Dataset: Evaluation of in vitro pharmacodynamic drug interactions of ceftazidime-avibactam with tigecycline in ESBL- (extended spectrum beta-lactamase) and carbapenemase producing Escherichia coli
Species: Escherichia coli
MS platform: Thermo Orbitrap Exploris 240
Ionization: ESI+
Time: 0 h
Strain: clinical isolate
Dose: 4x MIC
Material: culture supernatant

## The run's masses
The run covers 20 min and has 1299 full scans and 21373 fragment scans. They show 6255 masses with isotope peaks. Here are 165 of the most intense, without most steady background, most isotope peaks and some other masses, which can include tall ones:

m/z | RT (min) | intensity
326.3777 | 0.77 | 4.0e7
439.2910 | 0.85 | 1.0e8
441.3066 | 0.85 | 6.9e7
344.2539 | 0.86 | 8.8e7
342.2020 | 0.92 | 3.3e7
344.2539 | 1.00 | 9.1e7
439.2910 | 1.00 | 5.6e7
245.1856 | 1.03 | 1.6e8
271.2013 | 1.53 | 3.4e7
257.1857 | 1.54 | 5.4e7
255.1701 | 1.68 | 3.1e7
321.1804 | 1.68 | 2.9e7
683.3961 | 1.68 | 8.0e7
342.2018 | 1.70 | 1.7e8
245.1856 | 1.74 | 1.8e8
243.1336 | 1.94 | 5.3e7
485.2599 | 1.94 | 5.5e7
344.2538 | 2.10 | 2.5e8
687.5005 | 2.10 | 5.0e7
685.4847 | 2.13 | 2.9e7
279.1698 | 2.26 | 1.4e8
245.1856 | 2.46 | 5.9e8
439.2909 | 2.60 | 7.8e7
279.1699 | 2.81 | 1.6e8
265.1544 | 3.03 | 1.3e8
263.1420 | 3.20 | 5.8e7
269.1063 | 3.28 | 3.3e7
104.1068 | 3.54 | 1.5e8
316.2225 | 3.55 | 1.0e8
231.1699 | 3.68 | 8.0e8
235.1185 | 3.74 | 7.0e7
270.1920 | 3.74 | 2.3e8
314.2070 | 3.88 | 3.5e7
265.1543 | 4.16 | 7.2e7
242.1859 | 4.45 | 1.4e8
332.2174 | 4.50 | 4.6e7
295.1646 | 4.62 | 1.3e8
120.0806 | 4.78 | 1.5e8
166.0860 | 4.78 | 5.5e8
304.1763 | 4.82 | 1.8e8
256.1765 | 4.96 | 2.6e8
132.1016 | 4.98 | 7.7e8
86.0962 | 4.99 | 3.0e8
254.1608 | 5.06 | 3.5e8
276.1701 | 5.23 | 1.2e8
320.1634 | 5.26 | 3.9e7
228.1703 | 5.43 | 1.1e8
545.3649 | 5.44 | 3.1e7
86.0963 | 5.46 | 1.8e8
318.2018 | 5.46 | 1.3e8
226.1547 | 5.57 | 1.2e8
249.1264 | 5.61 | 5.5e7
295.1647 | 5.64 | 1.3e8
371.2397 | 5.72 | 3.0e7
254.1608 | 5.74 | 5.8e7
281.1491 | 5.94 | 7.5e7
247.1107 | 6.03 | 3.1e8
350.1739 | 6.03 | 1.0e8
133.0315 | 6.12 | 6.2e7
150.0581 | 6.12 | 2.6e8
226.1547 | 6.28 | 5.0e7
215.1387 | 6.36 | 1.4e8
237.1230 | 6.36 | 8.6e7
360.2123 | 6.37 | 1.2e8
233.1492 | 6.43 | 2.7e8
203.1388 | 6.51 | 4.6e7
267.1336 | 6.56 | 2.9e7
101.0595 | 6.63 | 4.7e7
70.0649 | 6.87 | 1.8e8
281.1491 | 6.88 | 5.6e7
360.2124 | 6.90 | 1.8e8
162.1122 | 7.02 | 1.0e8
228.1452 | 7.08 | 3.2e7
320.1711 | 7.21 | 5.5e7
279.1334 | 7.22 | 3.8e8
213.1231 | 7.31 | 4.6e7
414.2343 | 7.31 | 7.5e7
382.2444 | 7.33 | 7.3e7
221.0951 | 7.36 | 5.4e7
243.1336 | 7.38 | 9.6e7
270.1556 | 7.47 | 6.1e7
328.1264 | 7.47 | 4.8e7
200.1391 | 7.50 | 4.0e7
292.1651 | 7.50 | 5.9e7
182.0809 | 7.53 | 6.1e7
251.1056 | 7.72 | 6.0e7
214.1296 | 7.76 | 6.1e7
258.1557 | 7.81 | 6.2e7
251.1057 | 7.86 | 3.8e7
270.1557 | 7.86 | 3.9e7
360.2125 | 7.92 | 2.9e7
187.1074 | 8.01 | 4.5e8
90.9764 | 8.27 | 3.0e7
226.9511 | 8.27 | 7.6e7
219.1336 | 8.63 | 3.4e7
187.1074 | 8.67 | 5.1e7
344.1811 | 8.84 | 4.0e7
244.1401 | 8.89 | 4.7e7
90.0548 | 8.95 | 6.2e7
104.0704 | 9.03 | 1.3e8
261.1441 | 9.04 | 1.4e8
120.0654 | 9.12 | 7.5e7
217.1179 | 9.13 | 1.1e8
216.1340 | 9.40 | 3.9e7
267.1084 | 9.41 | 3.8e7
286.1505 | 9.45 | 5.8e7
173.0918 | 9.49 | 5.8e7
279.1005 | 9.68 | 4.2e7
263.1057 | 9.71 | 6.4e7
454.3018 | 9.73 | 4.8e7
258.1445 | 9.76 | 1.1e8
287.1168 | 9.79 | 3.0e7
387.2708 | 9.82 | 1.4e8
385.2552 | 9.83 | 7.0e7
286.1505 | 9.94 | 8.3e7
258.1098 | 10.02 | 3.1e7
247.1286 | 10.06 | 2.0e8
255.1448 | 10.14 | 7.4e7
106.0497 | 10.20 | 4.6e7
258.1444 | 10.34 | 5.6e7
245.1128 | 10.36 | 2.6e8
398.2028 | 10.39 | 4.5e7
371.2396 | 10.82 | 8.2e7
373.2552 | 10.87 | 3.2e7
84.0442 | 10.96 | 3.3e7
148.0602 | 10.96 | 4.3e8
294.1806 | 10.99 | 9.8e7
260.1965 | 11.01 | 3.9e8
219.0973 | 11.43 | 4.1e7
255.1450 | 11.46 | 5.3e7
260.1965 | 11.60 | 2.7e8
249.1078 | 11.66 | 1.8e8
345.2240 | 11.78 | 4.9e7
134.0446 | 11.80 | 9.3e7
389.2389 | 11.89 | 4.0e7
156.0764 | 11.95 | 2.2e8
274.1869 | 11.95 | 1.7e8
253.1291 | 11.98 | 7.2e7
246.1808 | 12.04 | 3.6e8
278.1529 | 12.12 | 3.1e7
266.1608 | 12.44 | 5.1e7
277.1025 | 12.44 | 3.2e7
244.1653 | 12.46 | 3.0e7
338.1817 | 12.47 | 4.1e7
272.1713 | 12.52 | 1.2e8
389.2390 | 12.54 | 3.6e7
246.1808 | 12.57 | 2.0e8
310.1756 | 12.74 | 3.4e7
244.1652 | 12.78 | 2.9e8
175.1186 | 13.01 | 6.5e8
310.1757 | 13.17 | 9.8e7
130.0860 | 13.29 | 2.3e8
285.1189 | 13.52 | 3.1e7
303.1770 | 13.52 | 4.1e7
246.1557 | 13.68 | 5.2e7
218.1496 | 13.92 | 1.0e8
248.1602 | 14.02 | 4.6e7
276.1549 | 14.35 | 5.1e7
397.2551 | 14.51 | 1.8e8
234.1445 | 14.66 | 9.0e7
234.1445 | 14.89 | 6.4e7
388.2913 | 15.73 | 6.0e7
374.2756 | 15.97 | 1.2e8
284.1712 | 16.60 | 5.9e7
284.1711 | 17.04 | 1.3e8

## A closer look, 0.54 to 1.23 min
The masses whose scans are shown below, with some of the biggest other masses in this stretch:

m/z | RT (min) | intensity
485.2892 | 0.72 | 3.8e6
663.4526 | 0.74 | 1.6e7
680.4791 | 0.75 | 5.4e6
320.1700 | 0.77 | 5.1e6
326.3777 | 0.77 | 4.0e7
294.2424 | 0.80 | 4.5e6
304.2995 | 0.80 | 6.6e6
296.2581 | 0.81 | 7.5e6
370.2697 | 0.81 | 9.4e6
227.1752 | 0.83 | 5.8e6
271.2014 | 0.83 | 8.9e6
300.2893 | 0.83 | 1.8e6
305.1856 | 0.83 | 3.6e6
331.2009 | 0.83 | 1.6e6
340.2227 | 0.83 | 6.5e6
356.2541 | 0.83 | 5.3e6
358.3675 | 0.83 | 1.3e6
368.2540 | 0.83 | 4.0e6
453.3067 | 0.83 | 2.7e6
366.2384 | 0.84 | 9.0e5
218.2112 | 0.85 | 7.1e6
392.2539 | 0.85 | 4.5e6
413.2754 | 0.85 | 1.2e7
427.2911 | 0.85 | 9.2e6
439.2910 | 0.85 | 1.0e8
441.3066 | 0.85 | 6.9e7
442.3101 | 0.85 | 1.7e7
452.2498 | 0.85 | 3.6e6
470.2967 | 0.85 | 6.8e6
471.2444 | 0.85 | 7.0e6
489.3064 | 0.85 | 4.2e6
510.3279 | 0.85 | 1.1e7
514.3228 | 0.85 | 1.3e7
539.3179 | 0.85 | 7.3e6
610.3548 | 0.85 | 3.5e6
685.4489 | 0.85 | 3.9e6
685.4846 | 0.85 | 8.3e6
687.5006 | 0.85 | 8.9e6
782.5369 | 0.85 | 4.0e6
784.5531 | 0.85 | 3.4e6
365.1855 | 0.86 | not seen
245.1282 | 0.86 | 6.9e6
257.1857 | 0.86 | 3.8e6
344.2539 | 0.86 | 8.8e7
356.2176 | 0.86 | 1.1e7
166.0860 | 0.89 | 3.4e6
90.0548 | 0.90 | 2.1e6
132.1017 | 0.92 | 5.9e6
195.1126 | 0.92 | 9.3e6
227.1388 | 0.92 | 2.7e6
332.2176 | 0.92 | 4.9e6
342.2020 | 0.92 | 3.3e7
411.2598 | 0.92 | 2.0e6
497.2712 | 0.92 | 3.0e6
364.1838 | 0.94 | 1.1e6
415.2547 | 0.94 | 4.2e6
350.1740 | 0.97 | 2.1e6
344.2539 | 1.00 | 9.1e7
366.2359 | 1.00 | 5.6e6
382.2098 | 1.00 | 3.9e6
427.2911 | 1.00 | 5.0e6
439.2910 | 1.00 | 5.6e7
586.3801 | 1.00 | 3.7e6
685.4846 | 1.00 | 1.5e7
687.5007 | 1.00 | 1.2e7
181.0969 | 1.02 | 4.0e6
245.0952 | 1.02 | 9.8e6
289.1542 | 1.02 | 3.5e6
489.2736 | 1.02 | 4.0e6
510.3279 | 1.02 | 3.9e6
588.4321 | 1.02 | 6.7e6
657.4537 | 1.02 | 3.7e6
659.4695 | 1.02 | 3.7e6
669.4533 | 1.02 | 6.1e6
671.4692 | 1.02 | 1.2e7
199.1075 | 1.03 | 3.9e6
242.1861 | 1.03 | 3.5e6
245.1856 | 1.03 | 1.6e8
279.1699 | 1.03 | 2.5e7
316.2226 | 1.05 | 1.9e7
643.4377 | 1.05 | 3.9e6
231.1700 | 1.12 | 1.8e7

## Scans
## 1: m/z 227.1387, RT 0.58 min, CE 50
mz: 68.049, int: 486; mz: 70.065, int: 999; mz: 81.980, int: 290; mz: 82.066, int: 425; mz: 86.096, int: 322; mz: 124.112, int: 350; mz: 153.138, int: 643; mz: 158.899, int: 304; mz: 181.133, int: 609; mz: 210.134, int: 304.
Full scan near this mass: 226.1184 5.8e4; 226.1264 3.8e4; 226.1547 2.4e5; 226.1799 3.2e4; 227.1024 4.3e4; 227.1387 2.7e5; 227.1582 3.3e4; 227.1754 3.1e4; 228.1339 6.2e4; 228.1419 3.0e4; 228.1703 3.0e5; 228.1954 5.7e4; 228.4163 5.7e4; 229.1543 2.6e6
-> Ion C11H19N2O3+, likely [M+H]+ of C11H18N2O3; structure open. Confidence 0.93. Likely class: Carboxylic acids and derivatives.
Assigned peaks: 68.049: C4H6N+ (loss of C7H13NO3); 70.065: C4H8N+ (loss of C7H11NO3); 82.066: C5H8N+ (loss of C6H11NO3); 86.096: C5H12N+ (loss of C6H7NO3); 124.112: C8H14N+ (loss of C3H5NO3); 153.138: C9H17N2+ (loss of C2H2O3); 181.133: C10H17N2O+ (loss of CH2O2)

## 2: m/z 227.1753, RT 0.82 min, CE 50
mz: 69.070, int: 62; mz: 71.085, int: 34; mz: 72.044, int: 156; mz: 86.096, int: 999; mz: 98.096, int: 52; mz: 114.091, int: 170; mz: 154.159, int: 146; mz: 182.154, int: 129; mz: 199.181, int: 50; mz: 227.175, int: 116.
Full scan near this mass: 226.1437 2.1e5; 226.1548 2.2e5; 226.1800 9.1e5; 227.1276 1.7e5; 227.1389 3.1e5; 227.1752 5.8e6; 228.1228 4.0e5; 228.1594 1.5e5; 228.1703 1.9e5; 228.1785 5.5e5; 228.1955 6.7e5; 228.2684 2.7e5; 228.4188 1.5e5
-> Composition C12H23N2O2+; not identified further. Confidence 1.00.
Assigned peaks: 69.070: C5H9+ (loss of C7H14N2O2); 72.044: C3H6NO+ (loss of C9H17NO); 86.096: C5H12N+ (loss of C7H11NO2); 98.096: C6H12N+ (loss of C6H11NO2); 114.091: C6H12NO+ (loss of C6H11NO); 154.159: C10H20N+ (loss of C2H3NO2); 182.154: C11H20NO+ (loss of CH3NO); 199.181: C11H23N2O+ (loss of CO); 227.175: C12H23N2O2+ precursor

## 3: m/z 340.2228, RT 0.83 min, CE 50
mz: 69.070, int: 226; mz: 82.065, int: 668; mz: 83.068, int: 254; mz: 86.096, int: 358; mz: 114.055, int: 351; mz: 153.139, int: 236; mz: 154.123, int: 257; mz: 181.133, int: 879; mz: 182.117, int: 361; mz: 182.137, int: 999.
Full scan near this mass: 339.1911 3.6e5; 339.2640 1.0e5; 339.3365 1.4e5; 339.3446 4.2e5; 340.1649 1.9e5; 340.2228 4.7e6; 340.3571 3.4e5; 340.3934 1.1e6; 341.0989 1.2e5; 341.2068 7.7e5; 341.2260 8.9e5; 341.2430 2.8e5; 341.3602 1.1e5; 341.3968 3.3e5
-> Ion C17H30N3O4+, likely [M+H]+ of C17H29N3O4; structure open. This scan alone may not settle the call. Confidence 0.90.
Assigned peaks: 69.070: C5H9+; 82.065: C5H8N+; 86.096: C5H12N+; 114.055: C5H8NO2+; 153.139: C9H17N2+ (loss of C8H13NO4); 154.123: C9H16NO+ (loss of C8H14N2O3); 181.133: C10H17N2O+ (loss of C7H13NO3); 182.117: C10H16NO2+ (loss of C7H14N2O2)

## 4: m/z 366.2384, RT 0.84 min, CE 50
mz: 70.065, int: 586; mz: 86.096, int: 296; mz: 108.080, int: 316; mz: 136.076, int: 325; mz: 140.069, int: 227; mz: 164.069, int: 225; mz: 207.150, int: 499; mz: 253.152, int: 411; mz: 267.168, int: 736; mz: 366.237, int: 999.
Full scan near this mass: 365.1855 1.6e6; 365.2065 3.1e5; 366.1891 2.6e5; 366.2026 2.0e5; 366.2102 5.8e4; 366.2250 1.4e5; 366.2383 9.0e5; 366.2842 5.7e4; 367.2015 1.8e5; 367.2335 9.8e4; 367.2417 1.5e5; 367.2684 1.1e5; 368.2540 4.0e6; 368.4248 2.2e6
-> Best ion formula, uncertain: C19H32N3O4+. This ion alone may not settle the call. Confidence 0.83.
Assigned peaks: 70.065: C4H8N+; 86.096: C5H12N+; 108.080: C7H10N+; 136.076: C8H10NO+; 207.150: C12H19N2O+ (loss of C7H13NO3); 366.237: C19H32N3O4+ precursor

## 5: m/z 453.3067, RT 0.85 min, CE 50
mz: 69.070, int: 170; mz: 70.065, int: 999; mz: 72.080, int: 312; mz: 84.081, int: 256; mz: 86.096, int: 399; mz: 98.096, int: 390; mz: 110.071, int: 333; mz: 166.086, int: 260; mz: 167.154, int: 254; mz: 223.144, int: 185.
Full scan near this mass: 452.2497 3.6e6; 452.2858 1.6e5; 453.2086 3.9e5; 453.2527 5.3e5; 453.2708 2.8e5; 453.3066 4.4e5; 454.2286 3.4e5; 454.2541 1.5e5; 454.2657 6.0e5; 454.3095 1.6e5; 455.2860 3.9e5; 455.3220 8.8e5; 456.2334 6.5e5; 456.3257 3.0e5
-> Candidate ion formulas, none certain: C23H41N4O5+, score 0.54. If right, neutral C23H40N4O5, [M+H]+. Assuming C23H41N4O5+: assigned product ions: 223.144 C12H19N2O2+, 167.154 C10H19N2+, 166.086 C9H12NO2+, 110.071 C5H8N3+, 98.096 C6H12N+, 86.096 C5H12N+, 84.081 C5H10N+, 72.080 C4H10N+, 70.065 C4H8N+, 69.070 C5H9+. The spectrum may be mixed.

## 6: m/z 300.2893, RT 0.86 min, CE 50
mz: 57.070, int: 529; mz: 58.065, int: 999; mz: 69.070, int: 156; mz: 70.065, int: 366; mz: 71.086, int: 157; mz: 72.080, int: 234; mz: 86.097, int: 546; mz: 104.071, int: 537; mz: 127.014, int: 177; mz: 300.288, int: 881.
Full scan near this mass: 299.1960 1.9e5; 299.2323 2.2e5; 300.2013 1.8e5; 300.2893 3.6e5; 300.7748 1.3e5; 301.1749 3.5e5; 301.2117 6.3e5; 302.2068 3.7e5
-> Composition C18H38NO2+; not identified further. Confidence 1.00.
Assigned peaks: 57.070: C4H9+; 58.065: C3H8N+; 69.070: C5H9+; 70.065: C4H8N+; 71.086: C5H11+; 72.080: C4H10N+; 86.097: C5H12N+; 104.071: C4H10NO2+ (loss of C14H28); 300.288: C18H38NO2+ precursor
Ranked candidates: laurcetium, CCCCCCCCCCCC[N+](C)(C)CC(=O)OCC as [M]+ 6%; carboxymethyl-dimethyl-tetradecylazanium, CCCCCCCCCCCCCC[N+](C)(C)CC(=O)O as [M+H]+ 4%; not listed 90%

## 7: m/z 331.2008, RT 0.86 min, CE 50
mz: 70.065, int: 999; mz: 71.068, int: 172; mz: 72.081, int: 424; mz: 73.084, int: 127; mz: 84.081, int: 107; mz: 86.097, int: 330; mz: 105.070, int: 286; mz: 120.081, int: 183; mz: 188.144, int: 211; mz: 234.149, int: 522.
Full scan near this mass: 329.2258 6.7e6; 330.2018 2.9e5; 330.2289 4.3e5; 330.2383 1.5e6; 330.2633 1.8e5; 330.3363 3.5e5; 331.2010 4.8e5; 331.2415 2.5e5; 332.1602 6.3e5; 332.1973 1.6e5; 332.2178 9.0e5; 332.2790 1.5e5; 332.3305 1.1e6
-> Composition C19H27N2O3+; not identified further. Confidence 0.92. Likely class: Carboxylic acids and derivatives. This scan alone may not settle the call.
Assigned peaks: 70.065: C4H8N+; 72.081: C4H10N+; 84.081: C5H10N+; 86.097: C5H12N+; 105.070: C8H9+; 120.081: C8H10N+; 188.144: C13H18N+ (loss of C6H9NO3); 234.149: C14H20NO2+ (loss of C5H7NO)

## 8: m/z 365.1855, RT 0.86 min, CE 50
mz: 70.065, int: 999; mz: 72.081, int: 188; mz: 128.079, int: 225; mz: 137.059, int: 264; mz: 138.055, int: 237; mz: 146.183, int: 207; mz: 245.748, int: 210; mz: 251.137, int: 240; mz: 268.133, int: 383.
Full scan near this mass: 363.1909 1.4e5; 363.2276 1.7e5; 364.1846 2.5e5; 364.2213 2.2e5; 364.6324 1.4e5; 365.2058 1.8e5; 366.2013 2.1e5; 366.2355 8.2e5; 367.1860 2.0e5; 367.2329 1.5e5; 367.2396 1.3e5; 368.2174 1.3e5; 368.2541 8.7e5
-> Best ion formula, uncertain: C22H25N2O3+. Confidence 0.72.
Assigned peaks: 70.065: C4H8N+; 72.081: C4H10N+; 137.059: C8H9O2+; 138.055: C7H8NO2+; 268.133: C17H18NO2+ (loss of C5H7NO)

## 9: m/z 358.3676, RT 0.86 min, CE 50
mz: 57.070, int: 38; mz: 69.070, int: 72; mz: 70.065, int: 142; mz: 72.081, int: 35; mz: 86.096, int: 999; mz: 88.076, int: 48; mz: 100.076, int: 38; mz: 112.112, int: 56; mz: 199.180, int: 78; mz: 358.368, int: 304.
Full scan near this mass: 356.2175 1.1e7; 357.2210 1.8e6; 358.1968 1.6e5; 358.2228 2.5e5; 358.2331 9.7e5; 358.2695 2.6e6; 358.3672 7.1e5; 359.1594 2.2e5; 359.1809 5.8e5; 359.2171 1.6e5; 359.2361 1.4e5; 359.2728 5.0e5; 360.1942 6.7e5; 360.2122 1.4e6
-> Composition C22H48NO2+; not identified further. This scan alone may not settle the call. Confidence 0.98. The spectrum may be mixed.
Assigned peaks: 69.070: C5H9+; 70.065: C4H8N+; 86.096: C5H12N+; 88.076: C4H10NO+; 112.112: C7H14N+; 358.368: C22H48NO2+ precursor

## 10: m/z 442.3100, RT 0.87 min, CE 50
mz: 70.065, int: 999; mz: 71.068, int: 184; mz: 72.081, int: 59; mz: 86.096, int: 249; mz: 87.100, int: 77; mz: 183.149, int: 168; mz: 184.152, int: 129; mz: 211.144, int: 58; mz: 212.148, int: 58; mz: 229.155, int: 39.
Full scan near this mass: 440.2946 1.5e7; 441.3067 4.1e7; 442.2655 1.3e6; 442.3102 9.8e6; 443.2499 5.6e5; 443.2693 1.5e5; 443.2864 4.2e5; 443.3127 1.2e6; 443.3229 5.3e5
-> Ion C22H41N4O5+, likely [M+H]+ of C22H40N4O5; structure open. The selected precursor is its M+1 isotope peak. Confidence 0.92.

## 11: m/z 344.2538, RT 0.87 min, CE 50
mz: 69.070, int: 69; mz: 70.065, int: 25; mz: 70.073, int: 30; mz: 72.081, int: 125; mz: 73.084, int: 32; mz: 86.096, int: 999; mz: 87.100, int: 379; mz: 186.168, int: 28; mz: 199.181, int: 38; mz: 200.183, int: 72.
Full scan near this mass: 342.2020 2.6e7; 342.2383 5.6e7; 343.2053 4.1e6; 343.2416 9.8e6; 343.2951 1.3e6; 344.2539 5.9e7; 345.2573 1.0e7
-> Ion C17H34N3O4+, likely [M+H]+ of C17H33N3O4; structure open. Confidence 1.00.
Assigned peaks: 69.070: C5H9+; 72.081: C4H10N+; 86.096: C5H12N+
Ranked candidates for C17H33N3O4 [M+H]+: Ile-Ile-Val, CCC(C)C(N)C(=O)NC(C(=O)NC(C(=O)O)C(C)C)C(C)CC 8%; Leu-Ile-Val, CCC(C)C(NC(=O)C(N)CC(C)C)C(=O)NC(C(=O)O)C(C)C 7%; Ile-Leu-Val, CCC(C)C(N)C(=O)NC(CC(C)C)C(=O)NC(C(=O)O)C(C)C 6%; Leu-Leu-Val, CC(C)CC(N)C(=O)NC(CC(C)C)C(=O)NC(C(=O)O)C(C)C 4%; not listed 75%

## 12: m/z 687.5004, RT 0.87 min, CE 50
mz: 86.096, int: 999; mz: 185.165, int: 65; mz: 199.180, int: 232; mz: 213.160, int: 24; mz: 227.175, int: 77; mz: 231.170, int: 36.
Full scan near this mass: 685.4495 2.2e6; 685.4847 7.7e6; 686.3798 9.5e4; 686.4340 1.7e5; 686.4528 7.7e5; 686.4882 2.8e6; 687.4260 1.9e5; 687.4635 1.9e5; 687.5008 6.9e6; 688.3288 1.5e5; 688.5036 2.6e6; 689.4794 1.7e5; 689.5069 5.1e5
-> Elutes with scan 11, and together they fit one molecule, C17H33N3O4, as [M+H]+ there and [2M+H]+ here. That would make the ion C34H67N6O8+.
Assigned peaks: 86.096: C5H12N+; 185.165: C10H21N2O+; 199.180: C11H23N2O+; 227.175: C12H23N2O2+
Ranked candidates for C17H33N3O4 [2M+H]+: Leu-Leu-Val, CC(C)CC(N)C(=O)NC(CC(C)C)C(=O)NC(C(=O)O)C(C)C 10%; Leu-Ile-Val, CCC(C)C(NC(=O)C(N)CC(C)C)C(=O)NC(C(=O)O)C(C)C 3%; Ile-Leu-Val, CCC(C)C(N)C(=O)NC(CC(C)C)C(=O)NC(C(=O)O)C(C)C 3%; not listed 84%

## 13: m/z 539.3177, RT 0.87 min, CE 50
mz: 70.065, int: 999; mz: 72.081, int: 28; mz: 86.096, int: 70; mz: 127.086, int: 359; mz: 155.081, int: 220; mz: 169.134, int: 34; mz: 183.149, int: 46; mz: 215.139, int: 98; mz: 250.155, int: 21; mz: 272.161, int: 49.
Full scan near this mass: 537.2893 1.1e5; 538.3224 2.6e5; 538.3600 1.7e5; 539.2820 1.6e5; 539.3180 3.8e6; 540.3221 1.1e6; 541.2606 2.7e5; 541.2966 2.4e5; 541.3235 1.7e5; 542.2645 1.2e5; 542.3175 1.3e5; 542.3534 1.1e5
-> [M+H]+ of C25H42N6O7; a weak lead is CCC(C)C(NC(=O)C1CCCN1C(=O)CN)C(=O)NCC(=O)N1CCCC1C(=O)NC(C(=O)O)C(C)C or something close to it. Confidence 0.52.
Assigned peaks: 70.065: C4H8N+; 86.096: C5H12N+; 127.086: C6H11N2O+; 155.081: C7H11N2O2+; 183.149: C10H19N2O+; 215.139: C10H19N2O3+; 272.161: C12H22N3O4+
Ranked candidates for C25H42N6O7 [M+H]+: CCC(C)C(NC(=O)C1CCCN1C(=O)CN)C(=O)NCC(=O)N1CCCC1C(=O)NC(C(=O)O)C(C)C 18%; CC(C)CC(NC(=O)C1CCCN1C(=O)CN)C(=O)NCC(=O)N1CCCC1C(=O)NC(C(=O)O)C(C)C (in silico) 5%; not listed 77%

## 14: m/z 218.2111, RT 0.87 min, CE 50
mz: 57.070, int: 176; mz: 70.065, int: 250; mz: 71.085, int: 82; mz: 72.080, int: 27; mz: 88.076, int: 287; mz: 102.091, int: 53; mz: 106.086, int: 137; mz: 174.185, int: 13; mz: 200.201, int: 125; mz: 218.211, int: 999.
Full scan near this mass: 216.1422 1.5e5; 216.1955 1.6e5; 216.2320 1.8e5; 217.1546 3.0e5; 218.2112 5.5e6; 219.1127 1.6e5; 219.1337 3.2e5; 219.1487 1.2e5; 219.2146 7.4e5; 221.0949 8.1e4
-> Tentatively 2-[2-hydroxyethyl(octyl)amino]ethanol, CCCCCCCCN(CCO)CCO (C12H27NO2, [M+H]+). Confidence 0.60.
Assigned peaks: 57.070: C4H9+ (loss of C8H19NO2); 70.065: C4H8N+; 71.085: C5H11+ (loss of C7H17NO2); 72.080: C4H10N+ (loss of C8H18O2); 88.076: C4H10NO+ (loss of C8H18O); 102.091: C5H12NO+ (loss of C7H16O); 106.086: C4H12NO2+ (loss of C8H16); 174.185: C10H24NO+ (loss of C2H4O); 200.201: C12H26NO+ (loss of H2O); 218.211: C12H28NO2+ precursor
Ranked candidates: 2-[2-hydroxyethyl(octyl)amino]ethanol, CCCCCCCCN(CCO)CCO as [M+H]+ 60%; Dodecanoic acid, CCCCCCCCCCCC(=O)O as [M+NH4]+ 7%; not listed 33%

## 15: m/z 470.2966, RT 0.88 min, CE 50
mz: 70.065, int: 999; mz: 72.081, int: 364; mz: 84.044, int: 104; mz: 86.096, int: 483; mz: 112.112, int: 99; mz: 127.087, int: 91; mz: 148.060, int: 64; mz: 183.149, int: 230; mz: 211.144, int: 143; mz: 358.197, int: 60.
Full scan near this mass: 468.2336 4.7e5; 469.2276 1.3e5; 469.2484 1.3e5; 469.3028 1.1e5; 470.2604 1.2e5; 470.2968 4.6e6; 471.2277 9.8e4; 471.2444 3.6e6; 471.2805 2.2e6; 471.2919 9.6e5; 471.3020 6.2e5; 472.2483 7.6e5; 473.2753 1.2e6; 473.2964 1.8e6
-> Best ion formula, uncertain: C22H40N5O6+. Confidence 0.53.
Assigned peaks: 70.065: C4H8N+; 72.081: C4H10N+; 84.044: C4H6NO+; 86.096: C5H12N+; 112.112: C7H14N+; 127.087: C6H11N2O+; 148.060: C5H10NO4+; 183.149: C10H19N2O+; 211.144: C11H19N2O2+; 358.197: C16H28N3O6+ (loss of C6H12N2)

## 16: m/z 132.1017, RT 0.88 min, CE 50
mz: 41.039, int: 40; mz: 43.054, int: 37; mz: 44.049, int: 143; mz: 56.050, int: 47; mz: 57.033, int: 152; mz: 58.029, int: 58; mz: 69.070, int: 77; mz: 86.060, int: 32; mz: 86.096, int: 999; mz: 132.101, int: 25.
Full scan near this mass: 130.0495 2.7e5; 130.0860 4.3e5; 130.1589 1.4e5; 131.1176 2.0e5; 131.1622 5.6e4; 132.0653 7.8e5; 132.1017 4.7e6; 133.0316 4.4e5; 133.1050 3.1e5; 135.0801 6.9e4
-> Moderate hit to Leucine, CC(C)CC(N)C(=O)O; C6H13NO2 as [M+H]+. The formula is firmer than the structure. The isomer Norleucine (CCCCC(N)C(=O)O) fits about as well. Belongs to Organic acids and derivatives > Carboxylic acids and derivatives.
Assigned peaks: 41.039: C3H5+ (loss of C3H9NO2); 43.054: C3H7+ (loss of C3H7NO2); 44.049: C2H6N+ (loss of C4H8O2); 69.070: C5H9+ (loss of CH5NO2); 86.096: C5H12N+ (loss of CH2O2); 132.101: C6H14NO2+ precursor

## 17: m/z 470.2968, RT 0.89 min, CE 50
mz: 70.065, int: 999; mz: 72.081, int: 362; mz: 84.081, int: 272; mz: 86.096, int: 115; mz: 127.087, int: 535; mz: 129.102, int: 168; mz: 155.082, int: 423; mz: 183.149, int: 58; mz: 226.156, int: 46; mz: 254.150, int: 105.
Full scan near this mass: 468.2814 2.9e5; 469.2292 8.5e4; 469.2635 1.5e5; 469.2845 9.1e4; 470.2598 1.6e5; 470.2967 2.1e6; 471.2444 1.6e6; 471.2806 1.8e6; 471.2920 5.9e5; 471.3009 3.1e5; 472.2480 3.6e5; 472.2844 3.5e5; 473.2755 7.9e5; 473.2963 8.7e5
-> Ion C22H40N5O6+, likely [M+H]+ of C22H39N5O6; structure open. Confidence 0.98. Likely class: Polypeptides.
Assigned peaks: 70.065: C4H8N+; 72.081: C4H10N+; 84.081: C5H10N+; 86.096: C5H12N+; 127.087: C6H11N2O+; 129.102: C6H13N2O+; 155.082: C7H11N2O2+; 183.149: C10H19N2O+; 254.150: C12H20N3O3+
Ranked candidates for C22H39N5O6 [M+H]+: CC(C)C(NC(=O)C(NC(=O)C(NC(=O)C1CCCN1C(=O)CN)C(C)C)C(C)C)C(=O)O (in silico) 21%; not listed 79%

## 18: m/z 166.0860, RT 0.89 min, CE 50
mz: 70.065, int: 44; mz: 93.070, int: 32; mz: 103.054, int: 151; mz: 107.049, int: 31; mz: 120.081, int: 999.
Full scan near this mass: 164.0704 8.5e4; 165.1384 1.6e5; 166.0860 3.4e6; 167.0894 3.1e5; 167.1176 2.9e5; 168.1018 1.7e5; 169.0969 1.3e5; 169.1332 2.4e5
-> [M+H]+, C9H11NO2, c1ccc(CC(N)C(=O)O)cc1, Phenylalanine [level 2].
Assigned peaks: 93.070: C7H9+ (loss of C2H3NO2); 103.054: C8H7+ (loss of CH5NO2); 107.049: C7H7O+ (loss of C2H5NO); 120.081: C8H10N+ (loss of CH2O2)

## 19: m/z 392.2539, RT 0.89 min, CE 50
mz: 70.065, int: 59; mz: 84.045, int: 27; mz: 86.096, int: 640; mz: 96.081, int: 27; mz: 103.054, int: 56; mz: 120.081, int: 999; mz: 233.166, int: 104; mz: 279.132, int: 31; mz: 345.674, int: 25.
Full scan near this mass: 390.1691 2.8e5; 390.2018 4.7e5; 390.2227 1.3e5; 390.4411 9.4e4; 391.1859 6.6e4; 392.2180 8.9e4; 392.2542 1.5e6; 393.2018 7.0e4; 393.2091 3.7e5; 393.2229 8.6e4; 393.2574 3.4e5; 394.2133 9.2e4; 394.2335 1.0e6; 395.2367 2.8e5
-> [M+H]+ of C21H33N3O4; a weak lead is Phe-Leu-Ile, CCC(C)C(NC(=O)C(CC(C)C)NC(=O)C(N)Cc1ccccc1)C(=O)O or something close to it. Confidence 0.52. Likely class: Polypeptides.
Assigned peaks: 70.065: C4H8N+; 86.096: C5H12N+; 103.054: C8H7+; 120.081: C8H10N+

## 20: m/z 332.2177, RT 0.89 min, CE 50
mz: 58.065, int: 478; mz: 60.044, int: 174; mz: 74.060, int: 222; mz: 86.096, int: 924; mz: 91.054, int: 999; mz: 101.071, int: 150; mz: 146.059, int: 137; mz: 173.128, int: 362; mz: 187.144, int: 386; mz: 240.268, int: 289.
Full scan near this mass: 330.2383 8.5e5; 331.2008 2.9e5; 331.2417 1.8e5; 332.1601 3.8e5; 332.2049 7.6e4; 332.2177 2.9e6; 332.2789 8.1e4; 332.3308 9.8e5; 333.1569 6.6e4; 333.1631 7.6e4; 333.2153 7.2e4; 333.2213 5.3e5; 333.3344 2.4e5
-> Ion C15H30N3O5+, likely [M+H]+ of C15H29N3O5; structure open. Confidence 0.98. Likely class: Carboxylic acids and derivatives.
Assigned peaks: 58.065: C3H8N+; 60.044: C2H6NO+; 74.060: C3H8NO+; 86.096: C5H12N+; 91.054: C7H7+; 101.071: C4H9N2O+; 146.059: C9H8NO+; 173.128: C8H17N2O2+ (loss of C7H13NO3); 187.144: C9H19N2O2+ (loss of C6H11NO3)

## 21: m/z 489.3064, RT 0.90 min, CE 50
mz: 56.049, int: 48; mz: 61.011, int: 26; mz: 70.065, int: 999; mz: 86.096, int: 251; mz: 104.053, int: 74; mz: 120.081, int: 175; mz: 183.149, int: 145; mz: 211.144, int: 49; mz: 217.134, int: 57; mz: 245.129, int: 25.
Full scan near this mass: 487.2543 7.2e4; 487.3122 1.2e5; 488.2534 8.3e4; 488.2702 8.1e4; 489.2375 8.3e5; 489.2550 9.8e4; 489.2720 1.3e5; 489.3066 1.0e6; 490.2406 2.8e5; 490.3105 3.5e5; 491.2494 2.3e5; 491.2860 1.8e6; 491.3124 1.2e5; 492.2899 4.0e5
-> Best ion formula, uncertain: C26H41N4O5+. Confidence 0.89. The spectrum may be mixed.
Assigned peaks: 56.049: C3H6N+; 70.065: C4H8N+; 86.096: C5H12N+; 120.081: C8H10N+; 183.149: C10H19N2O+; 211.144: C11H19N2O2+; 217.134: C13H17N2O+

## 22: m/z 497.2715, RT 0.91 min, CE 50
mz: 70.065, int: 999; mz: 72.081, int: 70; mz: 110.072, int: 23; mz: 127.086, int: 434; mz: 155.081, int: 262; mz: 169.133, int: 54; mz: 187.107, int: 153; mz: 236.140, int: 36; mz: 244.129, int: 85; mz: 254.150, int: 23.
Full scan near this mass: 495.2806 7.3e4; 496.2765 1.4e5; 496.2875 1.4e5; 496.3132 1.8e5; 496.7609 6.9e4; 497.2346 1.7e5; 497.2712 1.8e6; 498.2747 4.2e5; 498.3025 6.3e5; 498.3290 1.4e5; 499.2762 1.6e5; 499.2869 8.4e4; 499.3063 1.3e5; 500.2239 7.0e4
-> [M+H]+ of C22H36N6O7; a weak lead is CC(NC(=O)C1CCCN1C(=O)CNC(=O)C(NC(=O)C1CCCN1C(=O)CN)C(C)C)C(=O)O or something close to it. Confidence 0.53. Likely class: Polypeptides.
Assigned peaks: 70.065: C4H8N+; 72.081: C4H10N+; 127.086: C6H11N2O+; 155.081: C7H11N2O2+; 169.133: C9H17N2O+; 187.107: C8H15N2O3+; 244.129: C10H18N3O4+
Ranked candidates for C22H36N6O7 [M+H]+: CC(NC(=O)C1CCCN1C(=O)CNC(=O)C(NC(=O)C1CCCN1C(=O)CN)C(C)C)C(=O)O 41%; not listed 59%

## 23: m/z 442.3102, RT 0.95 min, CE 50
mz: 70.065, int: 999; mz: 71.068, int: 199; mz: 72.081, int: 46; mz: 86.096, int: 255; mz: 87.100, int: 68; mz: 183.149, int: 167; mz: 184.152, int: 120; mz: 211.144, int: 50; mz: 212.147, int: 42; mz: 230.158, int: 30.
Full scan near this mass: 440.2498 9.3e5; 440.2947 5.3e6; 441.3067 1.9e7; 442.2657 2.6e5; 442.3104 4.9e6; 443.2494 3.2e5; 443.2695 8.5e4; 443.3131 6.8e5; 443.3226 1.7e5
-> Ion C22H41N4O5+, likely [M+H]+ of C22H40N4O5; structure open. The selected precursor is its M+1 isotope peak. Confidence 0.92.

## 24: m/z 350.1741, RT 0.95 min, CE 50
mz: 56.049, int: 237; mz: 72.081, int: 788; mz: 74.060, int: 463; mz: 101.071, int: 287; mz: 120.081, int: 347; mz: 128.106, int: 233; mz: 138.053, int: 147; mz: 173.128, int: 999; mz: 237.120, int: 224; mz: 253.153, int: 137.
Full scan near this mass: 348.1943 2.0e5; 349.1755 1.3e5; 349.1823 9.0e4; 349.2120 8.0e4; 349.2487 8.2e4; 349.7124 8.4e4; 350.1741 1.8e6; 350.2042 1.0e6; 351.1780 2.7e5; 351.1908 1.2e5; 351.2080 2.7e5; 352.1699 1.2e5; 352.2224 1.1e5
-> [M+H]+ of C14H27N3O5S; a weak lead is Thr-Val-Met, CSCCC(NC(=O)C(NC(=O)C(N)C(C)O)C(C)C)C(=O)O or something close to it. Confidence 0.64. Likely class: Carboxylic acids and derivatives.
Assigned peaks: 56.049: C3H6N+; 72.081: C4H10N+; 74.060: C3H8NO+; 101.071: C4H9N2O+; 120.081: C8H10N+; 128.106: C7H14NO+; 173.128: C8H17N2O2+ (loss of C6H11NO3S)

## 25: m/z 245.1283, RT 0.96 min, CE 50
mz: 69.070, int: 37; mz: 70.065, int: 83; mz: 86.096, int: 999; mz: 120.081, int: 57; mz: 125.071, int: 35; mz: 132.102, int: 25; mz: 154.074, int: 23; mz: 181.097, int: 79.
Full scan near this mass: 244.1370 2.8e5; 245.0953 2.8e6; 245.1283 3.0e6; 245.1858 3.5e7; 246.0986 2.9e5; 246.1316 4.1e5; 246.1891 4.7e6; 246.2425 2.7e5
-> [M+H]+ of C14H16N2O2; a weak lead is cyclo(L-Phe-D-Pro), O=C1NC(Cc2ccccc2)C(=O)N2CCCC12 or something close to it. Confidence 0.64. The spectrum may be mixed.
Assigned peaks: 70.065: C4H8N+ (loss of C10H9NO2); 86.096: C5H12N+ (loss of C9H5NO2); 120.081: C8H10N+ (loss of C6H7NO2); 181.097: C9H13N2O2+ (loss of C5H4)
Ranked candidates for C14H16N2O2 [M+H]+: cyclo(L-Phe-D-Pro), O=C1NC(Cc2ccccc2)C(=O)N2CCCC12 44%; not listed 56%

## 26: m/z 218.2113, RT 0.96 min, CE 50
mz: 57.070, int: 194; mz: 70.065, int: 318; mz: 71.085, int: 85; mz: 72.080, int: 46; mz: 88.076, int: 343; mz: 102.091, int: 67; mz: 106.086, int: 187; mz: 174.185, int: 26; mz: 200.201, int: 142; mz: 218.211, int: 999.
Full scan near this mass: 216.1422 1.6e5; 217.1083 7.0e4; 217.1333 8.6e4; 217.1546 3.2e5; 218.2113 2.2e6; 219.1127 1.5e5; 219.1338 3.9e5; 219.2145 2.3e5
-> Tentatively 2-[2-hydroxyethyl(octyl)amino]ethanol, CCCCCCCCN(CCO)CCO (C12H27NO2, [M+H]+). Confidence 0.59. Likely class: Organonitrogen compounds.
Assigned peaks: 57.070: C4H9+ (loss of C8H19NO2); 70.065: C4H8N+; 71.085: C5H11+ (loss of C7H17NO2); 72.080: C4H10N+ (loss of C8H18O2); 88.076: C4H10NO+ (loss of C8H18O); 102.091: C5H12NO+ (loss of C7H16O); 106.086: C4H12NO2+ (loss of C8H16); 174.185: C10H24NO+ (loss of C2H4O); 200.201: C12H26NO+ (loss of H2O); 218.211: C12H28NO2+ precursor
Ranked candidates: 2-[2-hydroxyethyl(octyl)amino]ethanol, CCCCCCCCN(CCO)CCO as [M+H]+ 59%; Dodecanoic acid, CCCCCCCCCCCC(=O)O as [M+NH4]+ 7%; not listed 34%

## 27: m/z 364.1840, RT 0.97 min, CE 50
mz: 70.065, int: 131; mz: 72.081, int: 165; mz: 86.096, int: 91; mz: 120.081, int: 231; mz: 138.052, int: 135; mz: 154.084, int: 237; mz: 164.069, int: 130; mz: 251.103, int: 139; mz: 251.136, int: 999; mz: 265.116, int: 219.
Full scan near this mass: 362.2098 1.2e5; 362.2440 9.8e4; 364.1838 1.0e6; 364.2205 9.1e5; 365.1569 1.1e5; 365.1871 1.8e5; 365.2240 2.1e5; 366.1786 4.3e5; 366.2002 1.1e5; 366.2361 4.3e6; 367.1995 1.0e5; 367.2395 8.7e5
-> Ion C16H27N3NaO5+, likely [M+Na]+ of C16H27N3O5; structure open. Confidence 0.91.
Assigned peaks: 70.065: C4H8N+; 72.081: C4H10N+; 86.096: C5H12N+; 120.081: C8H10N+; 138.052: C5H9NNaO2+; 154.084: C6H13NNaO2+; 251.103: C12H15N2O4+; 251.136: C11H20N2NaO3+ (loss of C5H7NO2); 265.116: C11H18N2NaO4+ (loss of C5H9NO)

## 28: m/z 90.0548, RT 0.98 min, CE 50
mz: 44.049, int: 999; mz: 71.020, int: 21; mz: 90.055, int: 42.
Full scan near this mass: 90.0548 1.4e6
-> Ion C3H8NO2+, likely [M+H]+ of C3H7NO2; structure open. This scan alone may not settle the call. Confidence 0.71.
Assigned peaks: 44.049: C2H6N+ (loss of CH2O2); 90.055: C3H8NO2+ precursor
Ranked candidates for C3H7NO2 [M+H]+: Alanine, CC(N)C(=O)O 31%; Sarcosine, CNCC(=O)O 3%; not listed 66%

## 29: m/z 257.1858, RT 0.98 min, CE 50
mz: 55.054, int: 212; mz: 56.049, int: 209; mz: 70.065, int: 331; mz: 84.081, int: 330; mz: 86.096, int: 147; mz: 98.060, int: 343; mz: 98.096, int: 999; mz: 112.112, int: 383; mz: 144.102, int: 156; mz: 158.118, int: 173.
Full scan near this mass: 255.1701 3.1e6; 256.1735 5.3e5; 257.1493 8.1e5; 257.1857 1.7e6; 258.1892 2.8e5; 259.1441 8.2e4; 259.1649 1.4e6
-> Ion C13H25N2O3+, likely [M+H]+ of C13H24N2O3; structure open. Confidence 0.73. Likely class: Carboxylic acids and derivatives.
Assigned peaks: 55.054: C4H7+; 56.049: C3H6N+; 70.065: C4H8N+ (loss of C9H17NO3); 84.081: C5H10N+ (loss of C8H15NO3); 86.096: C5H12N+ (loss of C8H13NO3); 98.060: C5H8NO+ (loss of C8H17NO2); 98.096: C6H12N+ (loss of C7H13NO3); 112.112: C7H14N+ (loss of C6H11NO3); 144.102: C7H14NO2+ (loss of C6H11NO); 158.118: C8H16NO2+ (loss of C5H9NO)

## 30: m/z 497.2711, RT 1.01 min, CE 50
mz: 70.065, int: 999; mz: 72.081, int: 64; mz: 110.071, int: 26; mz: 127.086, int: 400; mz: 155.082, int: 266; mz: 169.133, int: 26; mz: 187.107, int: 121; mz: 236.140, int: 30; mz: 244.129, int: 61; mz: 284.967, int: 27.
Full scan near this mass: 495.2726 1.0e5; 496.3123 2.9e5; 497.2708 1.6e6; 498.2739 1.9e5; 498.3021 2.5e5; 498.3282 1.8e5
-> [M+H]+ of C22H36N6O7; a weak lead is CC(NC(=O)C1CCCN1C(=O)CNC(=O)C(NC(=O)C1CCCN1C(=O)CN)C(C)C)C(=O)O or something close to it. Confidence 0.53.
Assigned peaks: 70.065: C4H8N+; 72.081: C4H10N+; 127.086: C6H11N2O+; 155.082: C7H11N2O2+; 187.107: C8H15N2O3+; 244.129: C10H18N3O4+
Ranked candidates for C22H36N6O7 [M+H]+: CC(NC(=O)C1CCCN1C(=O)CNC(=O)C(NC(=O)C1CCCN1C(=O)CN)C(C)C)C(=O)O 41%; not listed 59%

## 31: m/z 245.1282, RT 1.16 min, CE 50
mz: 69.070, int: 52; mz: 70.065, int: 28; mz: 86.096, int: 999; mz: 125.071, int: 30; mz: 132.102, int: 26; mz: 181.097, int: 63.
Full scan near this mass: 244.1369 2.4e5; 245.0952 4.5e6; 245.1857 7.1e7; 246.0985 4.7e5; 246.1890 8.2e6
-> [M+H]+ of C14H16N2O2; a weak lead is cyclo(L-Phe-D-Pro), O=C1NC(Cc2ccccc2)C(=O)N2CCCC12 or something close to it. Confidence 0.64. The spectrum may be mixed.
Assigned peaks: 69.070: C5H9+ (loss of C9H8N2O2); 86.096: C5H12N+ (loss of C9H5NO2); 181.097: C9H13N2O2+ (loss of C5H4)
Ranked candidates for C14H16N2O2 [M+H]+: cyclo(L-Phe-D-Pro), O=C1NC(Cc2ccccc2)C(=O)N2CCCC12 44%; not listed 56%

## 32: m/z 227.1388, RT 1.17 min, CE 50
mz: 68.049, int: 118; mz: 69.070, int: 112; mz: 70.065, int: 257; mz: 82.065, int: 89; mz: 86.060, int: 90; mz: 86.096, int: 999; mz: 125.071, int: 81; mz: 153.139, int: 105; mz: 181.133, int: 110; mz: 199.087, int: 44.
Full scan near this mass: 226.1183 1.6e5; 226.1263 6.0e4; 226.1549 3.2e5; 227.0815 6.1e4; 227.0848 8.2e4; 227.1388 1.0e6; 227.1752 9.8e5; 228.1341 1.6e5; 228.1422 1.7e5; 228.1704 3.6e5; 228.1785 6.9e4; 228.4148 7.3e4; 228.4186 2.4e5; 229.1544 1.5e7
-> Ion C11H19N2O3+, likely [M+H]+ of C11H18N2O3; structure open. Confidence 0.87. Likely class: Carboxylic acids and derivatives. The spectrum may be mixed.
Assigned peaks: 68.049: C4H6N+ (loss of C7H13NO3); 69.070: C5H9+ (loss of C6H10N2O3); 70.065: C4H8N+ (loss of C7H11NO3); 82.065: C5H8N+ (loss of C6H11NO3); 86.060: C4H8NO+ (loss of C7H11NO2); 86.096: C5H12N+ (loss of C6H7NO3); 125.071: C6H9N2O+ (loss of C5H10O2); 153.139: C9H17N2+ (loss of C2H2O3); 181.133: C10H17N2O+ (loss of CH2O2)
Ranked candidates for C11H18N2O3 [M+H]+: CCC(C)C1NC(=O)C2C(O)CCN2C1=O 8%; CCC(C)C1NC(=O)C2CCC(O)N2C1=O 5%; cyclo(2-Hydroxy-Pro-Leu), CC(C)CC1NC(=O)C2(O)CCCN2C1=O 4%; Staphyloamide A, CCC(C)C1NC(=O)C2(O)CCCN2C1=O 4%; CC(C)CC1NC(=O)C2C(O)CCN2C1=O 3%; not listed 76%

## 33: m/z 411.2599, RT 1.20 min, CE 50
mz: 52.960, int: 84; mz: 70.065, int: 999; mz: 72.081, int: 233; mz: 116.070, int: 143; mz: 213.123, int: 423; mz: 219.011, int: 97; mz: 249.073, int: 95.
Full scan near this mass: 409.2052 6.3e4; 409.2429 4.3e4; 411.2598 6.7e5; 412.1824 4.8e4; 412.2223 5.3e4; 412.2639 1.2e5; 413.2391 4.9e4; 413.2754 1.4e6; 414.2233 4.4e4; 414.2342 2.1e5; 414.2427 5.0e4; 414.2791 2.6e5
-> [M+H]+ of C20H34N4O5; a weak lead is CC(C)C(N)C(=O)NC(C(=O)N1CCCC1C(=O)N1CCCC1C(=O)O)C(C)C or something close to it. Confidence 0.52. Likely class: Polypeptides.
Assigned peaks: 70.065: C4H8N+; 72.081: C4H10N+; 116.070: C5H10NO2+; 213.123: C10H17N2O3+ (loss of C10H18N2O2)
Ranked candidates for C20H34N4O5 [M+H]+: CC(C)C(N)C(=O)NC(C(=O)N1CCCC1C(=O)N1CCCC1C(=O)O)C(C)C 42%; not listed 58%

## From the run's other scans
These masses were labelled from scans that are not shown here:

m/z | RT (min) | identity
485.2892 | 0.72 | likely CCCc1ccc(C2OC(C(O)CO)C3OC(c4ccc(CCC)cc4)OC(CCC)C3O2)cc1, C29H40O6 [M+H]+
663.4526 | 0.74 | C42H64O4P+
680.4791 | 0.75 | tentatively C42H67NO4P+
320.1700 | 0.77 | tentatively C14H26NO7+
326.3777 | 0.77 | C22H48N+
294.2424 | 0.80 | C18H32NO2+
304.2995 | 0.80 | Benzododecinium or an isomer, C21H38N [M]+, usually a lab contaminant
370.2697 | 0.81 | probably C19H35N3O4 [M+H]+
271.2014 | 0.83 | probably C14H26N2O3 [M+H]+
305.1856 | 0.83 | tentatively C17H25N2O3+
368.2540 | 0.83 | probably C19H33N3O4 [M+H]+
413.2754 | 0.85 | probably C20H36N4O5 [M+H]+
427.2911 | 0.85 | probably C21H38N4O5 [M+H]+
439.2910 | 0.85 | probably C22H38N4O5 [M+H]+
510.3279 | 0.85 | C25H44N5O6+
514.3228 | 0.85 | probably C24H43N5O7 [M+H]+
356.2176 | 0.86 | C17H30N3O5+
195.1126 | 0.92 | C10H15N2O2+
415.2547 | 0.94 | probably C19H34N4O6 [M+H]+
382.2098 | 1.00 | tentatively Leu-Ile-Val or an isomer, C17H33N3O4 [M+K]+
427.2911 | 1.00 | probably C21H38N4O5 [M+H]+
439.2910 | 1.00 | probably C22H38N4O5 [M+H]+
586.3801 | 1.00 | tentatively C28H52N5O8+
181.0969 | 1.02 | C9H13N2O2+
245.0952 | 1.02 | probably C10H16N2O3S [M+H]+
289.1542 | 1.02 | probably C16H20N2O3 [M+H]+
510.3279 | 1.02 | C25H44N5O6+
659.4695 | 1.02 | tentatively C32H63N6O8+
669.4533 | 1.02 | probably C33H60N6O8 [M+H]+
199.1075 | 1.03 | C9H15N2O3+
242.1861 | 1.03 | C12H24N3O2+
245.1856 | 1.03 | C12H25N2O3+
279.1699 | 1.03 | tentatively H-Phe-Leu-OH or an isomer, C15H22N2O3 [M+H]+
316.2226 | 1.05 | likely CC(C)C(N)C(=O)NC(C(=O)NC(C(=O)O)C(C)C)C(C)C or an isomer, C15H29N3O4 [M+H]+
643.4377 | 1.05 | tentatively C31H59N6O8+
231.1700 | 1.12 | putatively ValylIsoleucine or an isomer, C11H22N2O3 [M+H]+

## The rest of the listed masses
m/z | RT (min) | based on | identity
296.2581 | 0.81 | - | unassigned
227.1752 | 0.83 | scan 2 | C12H23N2O2+
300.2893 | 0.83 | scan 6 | C18H38NO2+
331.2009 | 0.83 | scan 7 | probably C19H27N2O3+
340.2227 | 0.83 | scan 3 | probably C17H29N3O4 [M+H]+
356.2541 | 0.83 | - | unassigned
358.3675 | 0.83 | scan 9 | probably C22H48NO2+ (the spectrum may be mixed)
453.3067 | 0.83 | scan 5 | unassigned
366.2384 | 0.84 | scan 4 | tentatively C19H32N3O4+
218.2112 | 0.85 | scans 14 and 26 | tentatively 2-[2-hydroxyethyl(octyl)amino]ethanol, C12H27NO2 [M+H]+, usually a lab contaminant
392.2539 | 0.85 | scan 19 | tentatively Phe-Leu-Ile or an isomer, C21H33N3O4 [M+H]+
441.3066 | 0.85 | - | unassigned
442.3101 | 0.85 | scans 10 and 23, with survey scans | probably an isotope peak of 441.3066
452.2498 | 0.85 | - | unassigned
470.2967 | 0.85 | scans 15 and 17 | probably C22H39N5O6 [M+H]+
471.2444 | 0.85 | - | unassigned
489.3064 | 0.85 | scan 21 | tentatively C26H41N4O5+ (the spectrum may be mixed)
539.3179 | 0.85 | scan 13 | tentatively CCC(C)C(NC(=O)C1CCCN1C(=O)CN)C(=O)NCC(=O)N1CCCC1C(=O)NC(C(=O)O)C(C)C or an isomer, C25H42N6O7 [M+H]+
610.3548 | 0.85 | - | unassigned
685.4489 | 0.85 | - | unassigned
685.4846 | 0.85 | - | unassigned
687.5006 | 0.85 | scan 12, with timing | probably [2M+H]+ of the molecule that gives 344.2539 (C17H33N3O4)
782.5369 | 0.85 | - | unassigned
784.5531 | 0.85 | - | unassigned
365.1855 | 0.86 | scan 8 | tentatively C22H25N2O3+ (not in the survey scan, so doubtful)
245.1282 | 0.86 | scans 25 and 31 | tentatively cyclo(L-Phe-D-Pro) or an isomer, C14H16N2O2 [M+H]+ (the spectrum may be mixed)
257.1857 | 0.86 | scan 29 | probably C13H24N2O3 [M+H]+
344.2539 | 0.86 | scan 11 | probably C17H33N3O4 [M+H]+
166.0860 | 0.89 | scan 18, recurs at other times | putatively Phenylalanine, C9H11NO2 [M+H]+ (perhaps background, or a peak's tail)
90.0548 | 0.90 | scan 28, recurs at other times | probably C3H7NO2 [M+H]+ (perhaps background, or a peak's tail)
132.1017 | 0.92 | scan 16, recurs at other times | tentatively Leucine or an isomer, C6H13NO2 [M+H]+ (perhaps background, or a peak's tail)
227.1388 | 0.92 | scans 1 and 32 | probably C11H18N2O3 [M+H]+
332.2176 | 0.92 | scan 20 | probably C15H29N3O5 [M+H]+
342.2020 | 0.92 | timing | probably [M+H]+ of the molecule that gives 364.1838 (C16H27N3O5)
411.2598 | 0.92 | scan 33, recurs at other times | tentatively CC(C)C(N)C(=O)NC(C(=O)N1CCCC1C(=O)N1CCCC1C(=O)O)C(C)C or an isomer, C20H34N4O5 [M+H]+ (perhaps background, or a peak's tail)
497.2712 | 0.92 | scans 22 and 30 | tentatively CC(NC(=O)C1CCCN1C(=O)CNC(=O)C(NC(=O)C1CCCN1C(=O)CN)C(C)C)C(=O)O or an isomer, C22H36N6O7 [M+H]+
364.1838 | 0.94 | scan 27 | probably C16H27N3O5 [M+Na]+
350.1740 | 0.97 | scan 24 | tentatively Thr-Val-Met or an isomer, C14H27N3O5S [M+H]+
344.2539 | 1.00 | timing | probably [M+H]+ of the molecule that gives 382.2098 (tentatively Leu-Ile-Val or an isomer)
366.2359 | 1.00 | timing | probably [M+Na]+ of the molecule that gives 382.2098 (tentatively Leu-Ile-Val or an isomer)
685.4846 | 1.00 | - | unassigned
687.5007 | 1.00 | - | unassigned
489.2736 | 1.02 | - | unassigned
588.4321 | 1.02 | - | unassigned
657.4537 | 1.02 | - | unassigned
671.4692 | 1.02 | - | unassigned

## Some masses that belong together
- At 0.86 min, 2 masses probably come from one molecule, C17H33N3O4: 344.2539 [M+H]+ and 687.5006 [2M+H]+.
- At 0.94 min, 2 masses probably come from one molecule, C16H27N3O5: 364.1838 [M+Na]+ and 342.2020 [M+H]+.
- At 1.00 min, 3 masses probably come from one molecule, tentatively Leu-Ile-Val or an isomer (C17H33N3O4): 382.2098 [M+K]+, 344.2539 [M+H]+ and 366.2359 [M+Na]+.